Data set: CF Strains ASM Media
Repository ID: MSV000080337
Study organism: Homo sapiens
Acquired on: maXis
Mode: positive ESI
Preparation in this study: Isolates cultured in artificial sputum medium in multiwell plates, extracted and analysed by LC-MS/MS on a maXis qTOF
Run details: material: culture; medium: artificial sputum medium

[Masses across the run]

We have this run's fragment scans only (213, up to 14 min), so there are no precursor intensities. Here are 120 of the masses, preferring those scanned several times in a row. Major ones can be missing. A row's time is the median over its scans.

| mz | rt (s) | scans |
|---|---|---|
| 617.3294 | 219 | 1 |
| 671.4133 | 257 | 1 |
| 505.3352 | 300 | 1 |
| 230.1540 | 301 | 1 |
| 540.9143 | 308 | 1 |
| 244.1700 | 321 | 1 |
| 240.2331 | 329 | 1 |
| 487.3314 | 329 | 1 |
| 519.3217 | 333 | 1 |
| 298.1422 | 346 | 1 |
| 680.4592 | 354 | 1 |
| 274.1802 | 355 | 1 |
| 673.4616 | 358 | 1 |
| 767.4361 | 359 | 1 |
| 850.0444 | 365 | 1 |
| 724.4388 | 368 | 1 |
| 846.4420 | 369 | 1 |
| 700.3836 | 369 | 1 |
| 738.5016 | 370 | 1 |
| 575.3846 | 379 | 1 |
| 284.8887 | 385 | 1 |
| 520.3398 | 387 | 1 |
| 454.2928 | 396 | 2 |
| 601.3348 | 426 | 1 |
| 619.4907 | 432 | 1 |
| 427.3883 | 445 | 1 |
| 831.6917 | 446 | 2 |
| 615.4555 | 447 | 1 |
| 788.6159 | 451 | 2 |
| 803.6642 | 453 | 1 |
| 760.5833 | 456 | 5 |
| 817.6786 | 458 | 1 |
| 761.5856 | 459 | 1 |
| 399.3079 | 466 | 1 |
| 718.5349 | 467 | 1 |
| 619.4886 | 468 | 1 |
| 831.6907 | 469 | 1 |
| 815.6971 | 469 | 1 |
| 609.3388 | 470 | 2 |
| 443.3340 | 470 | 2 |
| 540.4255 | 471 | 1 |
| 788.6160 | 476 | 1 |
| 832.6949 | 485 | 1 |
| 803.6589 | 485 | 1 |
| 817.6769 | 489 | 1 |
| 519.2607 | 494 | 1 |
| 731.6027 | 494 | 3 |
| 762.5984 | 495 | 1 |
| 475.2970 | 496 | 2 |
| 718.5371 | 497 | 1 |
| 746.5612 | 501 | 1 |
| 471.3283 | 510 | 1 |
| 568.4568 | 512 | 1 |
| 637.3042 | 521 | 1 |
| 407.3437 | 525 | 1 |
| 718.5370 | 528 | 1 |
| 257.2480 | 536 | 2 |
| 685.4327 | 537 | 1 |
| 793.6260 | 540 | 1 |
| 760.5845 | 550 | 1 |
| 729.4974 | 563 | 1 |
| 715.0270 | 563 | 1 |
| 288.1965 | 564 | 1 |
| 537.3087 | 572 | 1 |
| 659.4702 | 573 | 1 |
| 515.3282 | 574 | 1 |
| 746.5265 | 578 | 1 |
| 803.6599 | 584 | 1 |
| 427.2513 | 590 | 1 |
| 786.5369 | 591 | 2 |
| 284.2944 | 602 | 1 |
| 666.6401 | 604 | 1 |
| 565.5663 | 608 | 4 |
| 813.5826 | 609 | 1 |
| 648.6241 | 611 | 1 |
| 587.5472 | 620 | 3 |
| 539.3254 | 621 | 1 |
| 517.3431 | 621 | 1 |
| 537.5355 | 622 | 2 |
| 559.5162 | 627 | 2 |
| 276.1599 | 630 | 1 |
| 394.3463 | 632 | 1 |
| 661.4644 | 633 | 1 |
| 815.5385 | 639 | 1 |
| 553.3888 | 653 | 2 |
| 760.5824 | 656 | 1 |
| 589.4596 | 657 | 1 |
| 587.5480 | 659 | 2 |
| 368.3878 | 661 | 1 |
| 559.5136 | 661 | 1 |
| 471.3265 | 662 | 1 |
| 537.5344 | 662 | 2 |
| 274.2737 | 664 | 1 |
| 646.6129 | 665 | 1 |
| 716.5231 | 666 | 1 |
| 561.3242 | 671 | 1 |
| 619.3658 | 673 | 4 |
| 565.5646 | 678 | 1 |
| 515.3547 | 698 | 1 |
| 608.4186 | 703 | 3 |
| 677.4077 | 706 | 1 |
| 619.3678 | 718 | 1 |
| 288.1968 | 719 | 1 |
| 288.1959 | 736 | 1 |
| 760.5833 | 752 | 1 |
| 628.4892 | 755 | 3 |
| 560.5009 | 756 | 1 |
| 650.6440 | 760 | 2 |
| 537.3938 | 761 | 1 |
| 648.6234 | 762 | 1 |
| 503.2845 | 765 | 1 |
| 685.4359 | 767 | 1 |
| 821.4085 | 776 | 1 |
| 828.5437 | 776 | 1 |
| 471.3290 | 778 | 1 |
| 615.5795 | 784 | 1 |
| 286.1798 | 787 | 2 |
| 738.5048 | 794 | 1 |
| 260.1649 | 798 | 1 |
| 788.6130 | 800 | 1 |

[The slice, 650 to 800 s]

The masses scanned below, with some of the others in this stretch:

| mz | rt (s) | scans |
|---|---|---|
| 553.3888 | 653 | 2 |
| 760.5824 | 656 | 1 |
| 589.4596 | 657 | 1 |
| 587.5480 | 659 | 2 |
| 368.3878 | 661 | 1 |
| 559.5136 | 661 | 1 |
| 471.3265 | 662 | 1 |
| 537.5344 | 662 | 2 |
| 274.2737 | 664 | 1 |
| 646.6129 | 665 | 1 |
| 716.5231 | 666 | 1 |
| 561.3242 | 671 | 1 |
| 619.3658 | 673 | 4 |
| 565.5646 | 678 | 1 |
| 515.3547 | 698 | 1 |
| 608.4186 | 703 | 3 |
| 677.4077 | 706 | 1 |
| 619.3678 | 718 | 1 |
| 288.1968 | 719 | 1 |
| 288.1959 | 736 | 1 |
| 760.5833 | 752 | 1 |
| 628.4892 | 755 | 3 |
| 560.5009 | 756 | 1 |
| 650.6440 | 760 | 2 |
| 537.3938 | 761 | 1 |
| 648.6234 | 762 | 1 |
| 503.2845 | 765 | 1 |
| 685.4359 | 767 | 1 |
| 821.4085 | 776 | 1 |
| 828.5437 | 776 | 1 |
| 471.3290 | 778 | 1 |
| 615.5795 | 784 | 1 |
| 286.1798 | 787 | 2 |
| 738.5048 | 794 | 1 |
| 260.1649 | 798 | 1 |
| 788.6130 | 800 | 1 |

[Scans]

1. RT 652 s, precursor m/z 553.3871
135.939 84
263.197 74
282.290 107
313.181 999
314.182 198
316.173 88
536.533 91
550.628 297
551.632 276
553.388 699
Tentatively vitamin e succinate, Cc1c(C)c2c(c(C)c1OC(=O)CCC(=O)O)CCC(C)(CCCC(C)CCCC(C)CCCC(C)C)O2 or a related isomer (C33H54O5, [M+Na]+). (p = 0.61). Class: Prenol lipids.
Annotated peaks: m/z 263.197 C15H28NaO2+; m/z 313.181 C20H25O3+; m/z 553.388 C33H54NaO5+ (precursor)

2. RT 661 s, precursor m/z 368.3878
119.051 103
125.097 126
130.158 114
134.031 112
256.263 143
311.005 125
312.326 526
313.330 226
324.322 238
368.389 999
Ion formula probably C24H50NO+.

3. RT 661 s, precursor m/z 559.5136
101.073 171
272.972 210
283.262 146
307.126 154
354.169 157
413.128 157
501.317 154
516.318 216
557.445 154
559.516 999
Ion formula probably C34H68N2NaO2+. This ion alone may not settle the call. Some main peaks are unassigned, so the spectrum may be mixed.

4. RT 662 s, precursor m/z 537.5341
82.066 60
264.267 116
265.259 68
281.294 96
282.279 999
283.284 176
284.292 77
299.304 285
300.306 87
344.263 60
C34H69N2O2+; most likely C34H68N2O2 as [M+H]+. No structure assigned. (p = 0.75). Class: Fatty Acyls.
Annotated peaks: m/z 82.066 C5H8N+; m/z 264.267 C18H34N+; m/z 281.294 C18H37N2+; m/z 282.279 C18H36NO+; m/z 299.304 C18H39N2O+
Possible structures for C34H68N2O2 [M+H]+ (probability): N-[2-(hexadecanoylamino)ethyl]hexadecanamide, CCCCCCCCCCCCCCCC(=O)NCCNC(=O)CCCCCCCCCCCCCCC 38%; 2-hexyl-N-[2-(2-hexyldecanoylamino)ethyl]decanamide, CCCCCCCCC(CCCCCC)C(=O)NCCNC(=O)C(CCCCCC)CCCCCCCC 3%; other 59%

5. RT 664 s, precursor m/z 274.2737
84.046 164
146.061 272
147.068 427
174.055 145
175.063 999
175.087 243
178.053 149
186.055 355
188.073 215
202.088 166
Ion formula probably C16H36NO2+. A better scan would help confirm this. Some main peaks are unassigned, so the spectrum may be mixed.

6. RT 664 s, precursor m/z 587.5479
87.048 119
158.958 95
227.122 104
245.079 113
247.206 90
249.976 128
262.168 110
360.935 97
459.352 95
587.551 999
Ion formula probably C36H72N2NaO2+. This ion alone may not settle the call.

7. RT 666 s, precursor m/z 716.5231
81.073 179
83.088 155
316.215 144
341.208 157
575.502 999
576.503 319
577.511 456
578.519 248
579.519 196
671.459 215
Ion formula probably C39H75NO8P+. (p = 0.86). Class: Glycerophospholipids.
Annotated peaks: m/z 341.208 C15H34O6P+; m/z 575.502 C37H67O4+; m/z 671.459 C37H68O8P+ (C2H7N lost)

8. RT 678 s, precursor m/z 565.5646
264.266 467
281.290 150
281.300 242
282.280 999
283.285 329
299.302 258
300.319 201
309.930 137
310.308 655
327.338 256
Ion formula probably C36H73N2O2+.

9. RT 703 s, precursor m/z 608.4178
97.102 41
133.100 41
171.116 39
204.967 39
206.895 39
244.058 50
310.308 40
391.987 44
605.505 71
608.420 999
Ion formula probably C38H55N3NaO2+. This ion alone may not settle the call.

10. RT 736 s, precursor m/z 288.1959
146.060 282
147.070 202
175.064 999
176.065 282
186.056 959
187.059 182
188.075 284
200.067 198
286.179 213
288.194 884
The ion is C18H26NO2+.

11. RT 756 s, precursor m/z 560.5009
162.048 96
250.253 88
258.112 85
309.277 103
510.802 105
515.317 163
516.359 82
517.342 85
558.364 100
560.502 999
The ion is C34H67NNaO3+. This ion alone may not settle the call.

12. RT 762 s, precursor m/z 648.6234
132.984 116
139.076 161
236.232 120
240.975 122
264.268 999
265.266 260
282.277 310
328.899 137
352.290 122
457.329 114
The ion is C42H82NO3+. A better scan would help confirm this.

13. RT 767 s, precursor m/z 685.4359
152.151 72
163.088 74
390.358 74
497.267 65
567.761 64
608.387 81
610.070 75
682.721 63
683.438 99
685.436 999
The ion is C42H63NaO4P+. This ion alone may not settle the call.

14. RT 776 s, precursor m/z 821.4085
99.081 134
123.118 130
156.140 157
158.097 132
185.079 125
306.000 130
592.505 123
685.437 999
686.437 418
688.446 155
By mass alone: 158.097 C11H12N+, 123.118 C9H15+.

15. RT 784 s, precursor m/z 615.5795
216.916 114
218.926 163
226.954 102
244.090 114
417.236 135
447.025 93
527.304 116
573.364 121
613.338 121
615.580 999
Ion formula probably C38H76N2NaO2+. This ion alone may not settle the call.

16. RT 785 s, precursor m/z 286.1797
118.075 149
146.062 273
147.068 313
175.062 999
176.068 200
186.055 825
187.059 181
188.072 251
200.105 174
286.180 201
C18H24NO2+; most likely C18H23NO2 as [M+H]+. No structure assigned. (p = 0.88).
Annotated peaks: m/z 186.055 C11H8NO2+; m/z 188.072 C11H10NO2+ (C7H14 lost); m/z 286.180 C18H24NO2+ (precursor)
Possible structures for C18H23NO2 [M+H]+ (probability): 1-hydroxy-2-(non-1-en-1-yl)quinolin-4-one, CCCCCCCC=Cc1cc(=O)c2ccccc2n1O 20%; other 80%

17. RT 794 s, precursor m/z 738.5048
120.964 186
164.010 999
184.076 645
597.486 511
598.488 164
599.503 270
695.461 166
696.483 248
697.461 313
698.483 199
Ion formula probably C39H74NNaO8P+. (p = 0.58). Class: Glycerophospholipids.
Annotated peaks: m/z 184.076 C12H10NO+; m/z 599.503 C37H68NaO4+; m/z 695.461 C37H69NaO8P+ (C2H5N lost)

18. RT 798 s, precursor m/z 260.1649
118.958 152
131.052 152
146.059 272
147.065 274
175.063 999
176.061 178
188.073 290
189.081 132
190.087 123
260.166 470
Tentatively 2-heptyl-3-hydroxy-4(1H)-Quinolone, CCCCCCCc1nc2ccccc2c(O)c1O (C16H21NO2, [M+H]+).

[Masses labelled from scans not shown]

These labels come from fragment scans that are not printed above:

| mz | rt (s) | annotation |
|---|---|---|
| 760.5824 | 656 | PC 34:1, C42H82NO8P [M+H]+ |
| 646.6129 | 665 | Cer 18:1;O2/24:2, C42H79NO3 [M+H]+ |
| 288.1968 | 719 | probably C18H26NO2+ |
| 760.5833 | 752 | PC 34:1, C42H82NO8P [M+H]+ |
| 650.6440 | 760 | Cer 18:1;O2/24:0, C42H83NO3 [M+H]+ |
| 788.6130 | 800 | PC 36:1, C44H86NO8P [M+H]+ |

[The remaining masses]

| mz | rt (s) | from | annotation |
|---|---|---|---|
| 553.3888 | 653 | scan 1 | tentatively vitamin e succinate or an isomer, C33H54O5 [M+Na]+ |
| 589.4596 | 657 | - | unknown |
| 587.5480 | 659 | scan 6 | tentatively C36H72N2NaO2+ |
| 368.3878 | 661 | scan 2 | tentatively C24H50NO+ |
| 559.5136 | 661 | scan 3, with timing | probably [M+Na]+ of the molecule that gives 537.5344 (C34H68N2O2) |
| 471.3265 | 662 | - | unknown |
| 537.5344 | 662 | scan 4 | probably C34H68N2O2 [M+H]+ |
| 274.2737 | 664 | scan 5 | tentatively C16H36NO2+ (the spectrum may be mixed) |
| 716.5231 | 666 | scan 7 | tentatively C39H75NO8P+ |
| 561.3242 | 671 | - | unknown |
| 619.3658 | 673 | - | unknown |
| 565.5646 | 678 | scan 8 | tentatively C36H73N2O2+ |
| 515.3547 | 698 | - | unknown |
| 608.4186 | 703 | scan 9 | tentatively C38H55N3NaO2+ |
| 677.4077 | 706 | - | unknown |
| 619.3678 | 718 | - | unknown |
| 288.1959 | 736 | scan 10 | probably C18H26NO2+ |
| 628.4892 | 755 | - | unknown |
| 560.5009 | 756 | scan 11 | probably C34H67NNaO3+ |
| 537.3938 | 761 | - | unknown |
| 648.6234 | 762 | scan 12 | probably C42H82NO3+ |
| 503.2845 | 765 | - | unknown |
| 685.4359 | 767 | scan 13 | probably C42H63NaO4P+ |
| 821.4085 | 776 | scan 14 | unknown |
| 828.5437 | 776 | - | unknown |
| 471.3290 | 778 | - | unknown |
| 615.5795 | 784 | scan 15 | tentatively C38H76N2NaO2+ |
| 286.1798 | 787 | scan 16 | probably C18H23NO2 [M+H]+ |
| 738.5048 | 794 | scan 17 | tentatively C39H74NNaO8P+ |
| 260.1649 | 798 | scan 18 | tentatively 2-heptyl-3-hydroxy-4(1H)-Quinolone, C16H21NO2 [M+H]+ |

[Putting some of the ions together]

- At 662 s, 2 masses probably come from one molecule, C34H68N2O2: 537.5344 [M+H]+ and 559.5136 [M+Na]+.